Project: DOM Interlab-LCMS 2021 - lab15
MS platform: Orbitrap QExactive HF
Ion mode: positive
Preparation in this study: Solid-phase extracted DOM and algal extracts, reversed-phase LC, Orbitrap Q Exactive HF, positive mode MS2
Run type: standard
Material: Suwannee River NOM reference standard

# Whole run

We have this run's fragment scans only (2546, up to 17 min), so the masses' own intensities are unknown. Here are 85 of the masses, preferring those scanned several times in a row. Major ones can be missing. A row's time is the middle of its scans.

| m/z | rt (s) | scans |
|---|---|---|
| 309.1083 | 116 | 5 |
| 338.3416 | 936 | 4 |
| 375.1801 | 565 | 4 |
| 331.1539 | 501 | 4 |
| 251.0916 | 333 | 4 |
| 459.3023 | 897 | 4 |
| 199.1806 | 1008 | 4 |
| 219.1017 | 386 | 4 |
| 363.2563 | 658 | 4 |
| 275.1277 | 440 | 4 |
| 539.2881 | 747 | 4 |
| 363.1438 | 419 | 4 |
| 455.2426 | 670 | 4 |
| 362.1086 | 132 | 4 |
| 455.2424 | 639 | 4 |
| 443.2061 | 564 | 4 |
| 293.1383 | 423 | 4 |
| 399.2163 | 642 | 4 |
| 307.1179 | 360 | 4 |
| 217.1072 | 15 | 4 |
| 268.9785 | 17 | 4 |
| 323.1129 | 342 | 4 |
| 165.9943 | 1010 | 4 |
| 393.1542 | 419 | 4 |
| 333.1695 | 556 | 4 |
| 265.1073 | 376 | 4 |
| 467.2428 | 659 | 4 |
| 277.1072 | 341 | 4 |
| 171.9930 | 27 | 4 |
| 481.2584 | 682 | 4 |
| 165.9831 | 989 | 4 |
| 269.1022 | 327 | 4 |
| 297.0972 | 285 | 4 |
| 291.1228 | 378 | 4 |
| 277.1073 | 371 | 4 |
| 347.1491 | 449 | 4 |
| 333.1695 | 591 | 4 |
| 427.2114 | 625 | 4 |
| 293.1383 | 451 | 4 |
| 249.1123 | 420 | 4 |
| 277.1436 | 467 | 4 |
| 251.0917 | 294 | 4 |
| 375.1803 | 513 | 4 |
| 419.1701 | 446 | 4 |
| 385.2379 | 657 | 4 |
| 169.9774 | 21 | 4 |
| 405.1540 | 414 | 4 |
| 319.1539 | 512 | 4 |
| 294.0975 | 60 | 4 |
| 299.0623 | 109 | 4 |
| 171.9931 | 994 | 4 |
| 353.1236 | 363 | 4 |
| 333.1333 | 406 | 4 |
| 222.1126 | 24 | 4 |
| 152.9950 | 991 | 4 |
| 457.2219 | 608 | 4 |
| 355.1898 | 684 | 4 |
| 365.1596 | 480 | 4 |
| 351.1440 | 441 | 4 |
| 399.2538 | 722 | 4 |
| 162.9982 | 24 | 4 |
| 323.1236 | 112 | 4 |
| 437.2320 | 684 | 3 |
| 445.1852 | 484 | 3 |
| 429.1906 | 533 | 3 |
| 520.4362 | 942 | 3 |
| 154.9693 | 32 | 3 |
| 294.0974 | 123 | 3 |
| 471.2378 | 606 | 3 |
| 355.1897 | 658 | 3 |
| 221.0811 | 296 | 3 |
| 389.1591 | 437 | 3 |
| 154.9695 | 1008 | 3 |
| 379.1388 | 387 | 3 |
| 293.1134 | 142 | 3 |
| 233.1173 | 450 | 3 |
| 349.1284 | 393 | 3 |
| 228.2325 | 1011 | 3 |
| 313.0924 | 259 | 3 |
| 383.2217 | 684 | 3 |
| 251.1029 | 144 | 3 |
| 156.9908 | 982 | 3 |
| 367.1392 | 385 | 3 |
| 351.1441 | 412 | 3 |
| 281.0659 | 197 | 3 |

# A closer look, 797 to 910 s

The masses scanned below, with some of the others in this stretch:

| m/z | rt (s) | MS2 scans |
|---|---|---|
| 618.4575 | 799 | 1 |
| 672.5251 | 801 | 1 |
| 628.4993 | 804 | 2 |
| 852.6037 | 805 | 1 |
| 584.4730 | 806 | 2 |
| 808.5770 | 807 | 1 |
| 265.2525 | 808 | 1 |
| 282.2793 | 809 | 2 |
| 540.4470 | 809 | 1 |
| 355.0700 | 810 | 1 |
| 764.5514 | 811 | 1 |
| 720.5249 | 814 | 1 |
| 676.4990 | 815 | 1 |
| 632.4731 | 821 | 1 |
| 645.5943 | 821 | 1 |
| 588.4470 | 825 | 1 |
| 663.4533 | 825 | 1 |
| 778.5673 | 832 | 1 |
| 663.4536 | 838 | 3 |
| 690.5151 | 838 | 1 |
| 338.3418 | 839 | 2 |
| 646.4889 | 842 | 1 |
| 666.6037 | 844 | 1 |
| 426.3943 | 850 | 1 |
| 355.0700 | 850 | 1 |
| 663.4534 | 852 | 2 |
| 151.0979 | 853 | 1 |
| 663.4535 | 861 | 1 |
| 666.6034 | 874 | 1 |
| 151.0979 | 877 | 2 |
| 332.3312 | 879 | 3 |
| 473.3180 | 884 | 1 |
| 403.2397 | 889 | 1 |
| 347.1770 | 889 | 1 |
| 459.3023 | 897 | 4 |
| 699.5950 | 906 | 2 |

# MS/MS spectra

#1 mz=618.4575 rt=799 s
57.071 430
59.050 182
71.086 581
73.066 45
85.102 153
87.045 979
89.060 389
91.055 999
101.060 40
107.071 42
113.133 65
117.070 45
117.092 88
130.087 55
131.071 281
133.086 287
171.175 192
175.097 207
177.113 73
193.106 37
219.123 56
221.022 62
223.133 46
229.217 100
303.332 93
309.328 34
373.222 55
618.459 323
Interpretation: Ion formula probably C33H64NO9+. The call may need more than this one scan. (p = 0.67).
Peak formulas, by exact mass: 57.071 C4H9+; 59.050 C3H7O+; 71.086 C5H11+; 73.066 C4H9O+; 85.102 C6H13+; 87.045 C4H7O2+; 91.055 C7H7+; 107.071 C4H11O3+; 113.133 C8H17+; 117.070 C9H9+; 117.092 C6H13O2+; 131.071 C6H11O3+; 171.175 C11H23O+; 175.097 C8H15O4+; 219.123 C10H19O5+; 223.133 C13H19O3+; 229.217 C14H29O2+; 618.459 C33H64NO9+ precursor

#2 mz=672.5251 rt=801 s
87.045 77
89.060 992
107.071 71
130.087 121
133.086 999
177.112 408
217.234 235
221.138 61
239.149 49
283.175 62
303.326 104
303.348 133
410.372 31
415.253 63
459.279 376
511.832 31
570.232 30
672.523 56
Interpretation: Likely formula C34H70O11 ([M+NH4]+, ion C34H74NO11+). (p = 0.90). Likely class: Organooxygen compounds.
Candidates for C34H70O11 [M+NH4]+, with the chance of each: CCCCCCCCCCCCCCOCCOCCOCCOCCOCCOCCOCCOCCOCCOCCO (0.28); CCCCCCCCCCCCC(C)OCCOCCOCCOCCOCCOCCOCCOCCOCCOCCO (in silico) (0.05); not listed (0.67)
Peak formulas, by exact mass: 87.045 C4H7O2+; 89.060 C4H9O2+; 107.071 C4H11O3+; 133.086 C6H13O3+; 177.112 C8H17O4+; 239.149 C10H23O6+; 283.175 C12H27O7+; 672.523 C34H74NO11+ precursor

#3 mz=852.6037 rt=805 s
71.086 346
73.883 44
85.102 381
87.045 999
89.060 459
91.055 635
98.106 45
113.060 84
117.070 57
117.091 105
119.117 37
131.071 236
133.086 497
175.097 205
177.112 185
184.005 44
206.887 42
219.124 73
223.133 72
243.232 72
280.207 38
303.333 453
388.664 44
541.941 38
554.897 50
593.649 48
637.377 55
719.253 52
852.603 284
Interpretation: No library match. Formula: undetermined. Low-mass fragments fit 133.086 C6H13O3+, 131.071 C6H11O3+, 117.091 C6H13O2+, 117.070 C9H9+, 113.060 C6H9O2+, 91.055 C7H7+, 89.060 C4H9O2+, 87.045 C4H7O2+, 85.102 C6H13+, 71.086 C5H11+. Possible markers: 133.086 (polyethylene glycol unit), 91.055 (benzyl or tropylium), 89.060 (polyethylene glycol unit).

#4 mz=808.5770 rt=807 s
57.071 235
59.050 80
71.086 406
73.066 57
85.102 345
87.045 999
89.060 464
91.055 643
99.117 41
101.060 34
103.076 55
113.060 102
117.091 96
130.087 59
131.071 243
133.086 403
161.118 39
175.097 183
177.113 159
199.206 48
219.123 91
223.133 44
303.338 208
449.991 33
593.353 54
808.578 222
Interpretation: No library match. Formula: undetermined. Low-mass fragments fit 131.071 C6H11O3+, 130.087 C6H12NO2+, 117.091 C6H13O2+, 113.060 C6H9O2+, 103.076 C5H11O2+, 91.055 C7H7+, 89.060 C4H9O2+, 87.045 C4H7O2+, 85.102 C6H13+, 73.066 C4H9O+, 71.086 C5H11+, 59.050 C3H7O+, 57.071 C4H9+. Possible markers: 91.055 (benzyl or tropylium), 89.060 (polyethylene glycol unit).

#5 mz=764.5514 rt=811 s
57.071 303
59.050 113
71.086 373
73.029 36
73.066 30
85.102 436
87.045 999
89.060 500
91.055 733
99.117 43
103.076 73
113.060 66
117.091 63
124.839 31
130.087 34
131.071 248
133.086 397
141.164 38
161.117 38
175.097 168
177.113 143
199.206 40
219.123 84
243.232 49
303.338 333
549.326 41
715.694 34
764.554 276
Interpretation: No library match. Formula: undetermined. Low-mass fragments fit 133.086 C6H13O3+, 131.071 C6H11O3+, 117.091 C6H13O2+, 113.060 C6H9O2+, 103.076 C5H11O2+, 91.055 C7H7+, 89.060 C4H9O2+, 87.045 C4H7O2+, 85.102 C6H13+, 71.086 C5H11+, 59.050 C3H7O+, 57.071 C4H9+. Possible markers: 133.086 (polyethylene glycol unit), 91.055 (benzyl or tropylium), 89.060 (polyethylene glycol unit).

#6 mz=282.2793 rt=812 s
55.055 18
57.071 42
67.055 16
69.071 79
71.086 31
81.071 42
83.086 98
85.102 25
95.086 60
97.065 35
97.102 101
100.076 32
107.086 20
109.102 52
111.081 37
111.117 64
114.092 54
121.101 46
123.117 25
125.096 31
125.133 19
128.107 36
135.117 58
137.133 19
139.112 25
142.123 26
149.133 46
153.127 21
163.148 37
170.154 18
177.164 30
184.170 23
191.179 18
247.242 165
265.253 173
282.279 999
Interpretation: Tentatively the lipid FA 18:1 amide (C18H35NO, [M+H]+). (p = 0.51).
Peak formulas, by exact mass: 55.055 C4H7+; 57.071 C4H9+; 67.055 C5H7+; 69.071 C5H9+; 71.086 C5H11+; 81.071 C6H9+; 83.086 C6H11+ loss of C12H25NO; 85.102 C6H13+ loss of C12H23NO; 95.086 C7H11+ loss of C11H25NO; 97.065 C6H9O+ loss of C12H27N; 97.102 C7H13+ loss of C11H23NO; 100.076 C5H10NO+ loss of C13H26; 107.086 C8H11+; 109.102 C8H13+ loss of C10H23NO; 111.081 C7H11O+ loss of C11H25N; 111.117 C8H15+ loss of C10H21NO; 114.092 C6H12NO+ loss of C12H24; 121.101 C9H13+; 123.117 C9H15+ loss of C9H21NO; 125.096 C8H13O+ loss of C10H23N; 125.133 C9H17+ loss of C9H19NO; 128.107 C7H14NO+ loss of C11H22; 135.117 C10H15+; 137.133 C10H17+ loss of C8H19NO; 139.112 C9H15O+ loss of C9H21N; 142.123 C8H16NO+ loss of C10H20; 149.133 C11H17+; 153.127 C10H17O+ loss of C8H19N; 170.154 C10H20NO+ loss of C8H16; 184.170 C11H22NO+ loss of C7H14; 247.242 C18H31+ loss of H2O + NH3; 265.253 C18H33O+ loss of NH3; 282.279 C18H36NO+ precursor

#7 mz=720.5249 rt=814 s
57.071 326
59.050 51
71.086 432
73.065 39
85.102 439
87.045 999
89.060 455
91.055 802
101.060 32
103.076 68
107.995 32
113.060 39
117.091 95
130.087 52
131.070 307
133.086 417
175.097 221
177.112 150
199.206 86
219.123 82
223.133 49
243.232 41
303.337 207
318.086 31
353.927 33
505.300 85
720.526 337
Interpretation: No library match. Tentative formulas, best first: C38H74NO11+, score 0.64. If C38H74NO11+: fragment formulas: 243.232 C15H31O2+, 223.133 C13H19O3+, 219.123 C10H19O5+, 199.206 C13H27O+, 175.097 C8H15O4+, 131.070 C6H11O3+, 130.087 C6H12NO2+, 117.091 C6H13O2+, 103.076 C5H11O2+, 91.055 C7H7+, 87.045 C4H7O2+, 85.102 C6H13+, 71.086 C5H11+, 59.050 C3H7O+, 57.071 C4H9+.

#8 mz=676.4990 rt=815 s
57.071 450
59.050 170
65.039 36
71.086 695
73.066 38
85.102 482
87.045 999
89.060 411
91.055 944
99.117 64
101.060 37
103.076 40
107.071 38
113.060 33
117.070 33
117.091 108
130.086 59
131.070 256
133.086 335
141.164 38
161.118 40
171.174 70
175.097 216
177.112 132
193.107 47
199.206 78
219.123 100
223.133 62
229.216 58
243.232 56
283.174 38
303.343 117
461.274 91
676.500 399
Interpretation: Ion formula probably C36H70NO10+. (p = 0.51).
Peak formulas, by exact mass: 57.071 C4H9+; 59.050 C3H7O+; 71.086 C5H11+; 85.102 C6H13+; 87.045 C4H7O2+; 91.055 C7H7+; 99.117 C7H15+; 117.091 C6H13O2+; 131.070 C6H11O3+; 171.174 C11H23O+; 175.097 C8H15O4+; 193.107 C8H17O5+; 199.206 C13H27O+; 219.123 C10H19O5+; 223.133 C13H19O3+; 243.232 C15H31O2+; 676.500 C36H70NO10+ precursor

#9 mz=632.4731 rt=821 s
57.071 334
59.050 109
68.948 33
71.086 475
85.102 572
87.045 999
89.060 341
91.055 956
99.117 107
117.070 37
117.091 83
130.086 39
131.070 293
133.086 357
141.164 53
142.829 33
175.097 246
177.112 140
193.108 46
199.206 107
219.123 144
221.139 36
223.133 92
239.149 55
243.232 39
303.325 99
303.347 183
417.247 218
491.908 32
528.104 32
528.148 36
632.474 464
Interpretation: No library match. Tentative formulas, best first: C34H66NO9+, score 0.66. If C34H66NO9+: assigned ions: 219.123 C10H19O5+, 199.206 C13H27O+, 193.108 C8H17O5+, 175.097 C8H15O4+, 141.164 C10H21+, 131.070 C6H11O3+, 117.091 C6H13O2+, 99.117 C7H15+, 91.055 C7H7+, 87.045 C4H7O2+, 85.102 C6H13+, 71.086 C5H11+, 59.050 C3H7O+, 57.071 C4H9+.

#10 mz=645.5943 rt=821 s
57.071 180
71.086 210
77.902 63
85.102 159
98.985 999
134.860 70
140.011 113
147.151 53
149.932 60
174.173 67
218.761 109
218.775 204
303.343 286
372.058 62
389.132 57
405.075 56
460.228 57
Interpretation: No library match. Tentative formulas, best first: C39H82O4P+, score 0.25. Low-mass fragments fit 85.102 C6H13+, 71.086 C5H11+, 57.071 C4H9+.

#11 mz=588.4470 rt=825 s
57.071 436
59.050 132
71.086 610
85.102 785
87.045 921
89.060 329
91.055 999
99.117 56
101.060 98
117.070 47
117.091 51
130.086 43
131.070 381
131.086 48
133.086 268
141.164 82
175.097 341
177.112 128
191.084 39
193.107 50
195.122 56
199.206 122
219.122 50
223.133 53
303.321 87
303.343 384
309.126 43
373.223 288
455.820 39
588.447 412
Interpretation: Likely formula C32H58O8 ([M+NH4]+, ion C32H62NO8+). (p = 0.71).
Peak formulas, by exact mass: 57.071 C4H9+; 59.050 C3H7O+; 71.086 C5H11+; 85.102 C6H13+; 87.045 C4H7O2+; 91.055 C7H7+; 99.117 C7H15+; 101.060 C5H9O2+; 117.070 C9H9+; 117.091 C6H13O2+; 131.070 C6H11O3+; 131.086 C10H11+; 141.164 C10H21+; 175.097 C8H15O4+; 193.107 C8H17O5+; 199.206 C13H27O+; 373.223 C19H33O7+; 588.447 C32H62NO8+ precursor

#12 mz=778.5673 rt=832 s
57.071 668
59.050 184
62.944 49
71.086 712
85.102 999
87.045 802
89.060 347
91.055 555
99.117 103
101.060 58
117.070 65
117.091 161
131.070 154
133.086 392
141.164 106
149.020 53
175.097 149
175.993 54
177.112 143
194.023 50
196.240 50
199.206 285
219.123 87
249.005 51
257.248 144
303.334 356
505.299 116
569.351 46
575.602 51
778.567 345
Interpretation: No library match. Formula: undetermined. Low-mass fragments fit 141.164 C10H21+, 133.086 C6H13O3+, 117.091 C6H13O2+, 117.070 C9H9+, 101.060 C5H9O2+, 99.117 C7H15+, 91.055 C7H7+, 89.060 C4H9O2+, 87.045 C4H7O2+, 85.102 C6H13+, 71.086 C5H11+, 59.050 C3H7O+, 57.071 C4H9+. Possible markers: 133.086 (polyethylene glycol unit), 91.055 (benzyl or tropylium), 89.060 (polyethylene glycol unit).

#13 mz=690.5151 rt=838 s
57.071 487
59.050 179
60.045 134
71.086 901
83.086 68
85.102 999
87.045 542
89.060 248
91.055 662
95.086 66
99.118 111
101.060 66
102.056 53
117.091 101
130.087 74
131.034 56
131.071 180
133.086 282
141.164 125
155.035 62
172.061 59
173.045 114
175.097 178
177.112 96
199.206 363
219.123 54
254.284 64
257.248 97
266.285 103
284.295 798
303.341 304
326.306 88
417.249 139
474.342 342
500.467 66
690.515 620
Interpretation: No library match. Tentative formulas, best first: C37H72NO10+, score 0.74. If C37H72NO10+: assigned product ions: 417.249 C21H37O8+, 326.306 C20H40NO2+, 284.295 C18H38NO+, 266.285 C18H36N+, 257.248 C16H33O2+, 199.206 C13H27O+, 175.097 C8H15O4+, 173.045 C7H9O5+, 172.061 C7H10NO4+, 155.035 C7H7O4+, 141.164 C10H21+, 131.071 C6H11O3+, 131.034 C5H7O4+, 117.091 C6H13O2+, 101.060 C5H9O2+, 99.118 C7H15+, 95.086 C7H11+, 91.055 C7H7+, 87.045 C4H7O2+, 85.102 C6H13+, 83.086 C6H11+, 71.086 C5H11+, 59.050 C3H7O+, 57.071 C4H9+.

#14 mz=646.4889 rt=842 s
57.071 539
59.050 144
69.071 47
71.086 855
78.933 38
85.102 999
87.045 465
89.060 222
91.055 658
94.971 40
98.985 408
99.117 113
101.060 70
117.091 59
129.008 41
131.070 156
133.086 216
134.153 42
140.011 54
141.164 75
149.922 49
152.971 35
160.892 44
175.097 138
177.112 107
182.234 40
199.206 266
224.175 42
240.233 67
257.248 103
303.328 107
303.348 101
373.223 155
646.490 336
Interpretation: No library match. Tentative formulas, best first: C35H68NO9+, score 0.73. If C35H68NO9+: fragment formulas: 373.223 C19H33O7+, 257.248 C16H33O2+, 240.233 C15H30NO+, 199.206 C13H27O+, 175.097 C8H15O4+, 141.164 C10H21+, 131.070 C6H11O3+, 117.091 C6H13O2+, 101.060 C5H9O2+, 99.117 C7H15+, 91.055 C7H7+, 87.045 C4H7O2+, 85.102 C6H13+, 71.086 C5H11+, 69.071 C5H9+, 59.050 C3H7O+, 57.071 C4H9+.

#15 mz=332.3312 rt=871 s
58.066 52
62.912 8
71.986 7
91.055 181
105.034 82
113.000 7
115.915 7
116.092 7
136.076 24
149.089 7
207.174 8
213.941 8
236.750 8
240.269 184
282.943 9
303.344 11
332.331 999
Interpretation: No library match. Formula: undetermined. Low-mass fragments fit 91.055 C7H7+, 58.066 C3H8N+. Possible markers: 91.055 (benzyl or tropylium).

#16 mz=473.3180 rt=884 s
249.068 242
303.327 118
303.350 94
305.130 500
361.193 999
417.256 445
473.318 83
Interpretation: Likely formula C29H45O3P ([M+H]+, ion C29H46O3P+).

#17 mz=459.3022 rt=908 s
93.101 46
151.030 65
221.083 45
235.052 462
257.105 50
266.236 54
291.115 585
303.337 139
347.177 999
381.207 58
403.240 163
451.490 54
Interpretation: Ion formula probably C28H44O3P+. (p = 0.78).
Candidates for C28H43O3P [M+H]+, with the chance of each: bis(2,4-ditert-butylphenyl) hydrogen phosphite, CC(C)(C)c1ccc(OP(O)Oc2ccc(C(C)(C)C)cc2C(C)(C)C)c(C(C)(C)C)c1 (0.45); not listed (0.55)
Peak formulas, by exact mass: 235.052 C12H12O3P+; 291.115 C16H20O3P+ loss of C12H24; 347.177 C20H28O3P+ loss of C8H16

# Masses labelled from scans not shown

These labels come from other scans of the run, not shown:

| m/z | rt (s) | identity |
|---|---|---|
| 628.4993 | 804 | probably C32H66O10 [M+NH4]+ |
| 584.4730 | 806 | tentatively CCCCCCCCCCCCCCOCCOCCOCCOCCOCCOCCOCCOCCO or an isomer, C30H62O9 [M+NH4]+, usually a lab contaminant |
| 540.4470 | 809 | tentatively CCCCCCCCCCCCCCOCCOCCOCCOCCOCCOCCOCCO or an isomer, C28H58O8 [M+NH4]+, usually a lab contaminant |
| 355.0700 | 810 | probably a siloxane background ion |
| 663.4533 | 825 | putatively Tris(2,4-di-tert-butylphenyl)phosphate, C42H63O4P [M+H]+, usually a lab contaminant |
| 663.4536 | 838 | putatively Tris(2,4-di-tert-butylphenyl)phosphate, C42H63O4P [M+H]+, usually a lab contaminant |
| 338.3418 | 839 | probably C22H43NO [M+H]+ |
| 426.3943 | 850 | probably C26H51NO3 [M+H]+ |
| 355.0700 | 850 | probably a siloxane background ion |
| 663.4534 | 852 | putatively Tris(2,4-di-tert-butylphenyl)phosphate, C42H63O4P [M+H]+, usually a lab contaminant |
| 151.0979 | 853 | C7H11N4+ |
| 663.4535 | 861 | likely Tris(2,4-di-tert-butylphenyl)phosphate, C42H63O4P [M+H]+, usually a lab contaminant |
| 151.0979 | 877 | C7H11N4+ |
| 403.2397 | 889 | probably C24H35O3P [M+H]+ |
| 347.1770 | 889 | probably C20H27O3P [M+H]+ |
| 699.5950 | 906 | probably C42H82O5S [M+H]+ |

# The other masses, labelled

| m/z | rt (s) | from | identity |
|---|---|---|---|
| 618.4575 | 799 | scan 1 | tentatively C33H64NO9+ |
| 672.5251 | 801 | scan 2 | probably C34H70O11 [M+NH4]+ |
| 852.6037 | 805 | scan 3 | unknown |
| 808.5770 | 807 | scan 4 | unknown |
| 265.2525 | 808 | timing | probably [M+H-NH3]+ of the molecule that gives 282.2793 (tentatively FA 18:1 amide), usually a lab contaminant |
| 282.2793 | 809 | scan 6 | tentatively FA 18:1 amide, C18H35NO [M+H]+, usually a lab contaminant |
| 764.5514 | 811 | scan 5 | unknown |
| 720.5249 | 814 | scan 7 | unknown |
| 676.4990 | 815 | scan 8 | tentatively C36H70NO10+ |
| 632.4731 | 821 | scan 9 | unknown |
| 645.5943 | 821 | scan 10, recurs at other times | unknown (perhaps background, or a peak's tail) |
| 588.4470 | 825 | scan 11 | probably C32H58O8 [M+NH4]+ |
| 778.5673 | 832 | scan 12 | unknown |
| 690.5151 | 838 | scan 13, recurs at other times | unknown (perhaps background, or a peak's tail) |
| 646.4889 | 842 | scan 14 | unknown |
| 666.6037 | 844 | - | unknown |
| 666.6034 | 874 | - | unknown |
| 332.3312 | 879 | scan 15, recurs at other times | unknown (perhaps background, or a peak's tail) |
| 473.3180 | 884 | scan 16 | probably C29H45O3P [M+H]+ |
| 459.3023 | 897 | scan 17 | tentatively C28H44O3P+ |

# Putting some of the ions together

- At 809 s, 2 masses probably come from one molecule, tentatively FA 18:1 amide (C18H35NO), usually a lab contaminant: 282.2793 [M+H]+ and 265.2525 [M+H-NH3]+.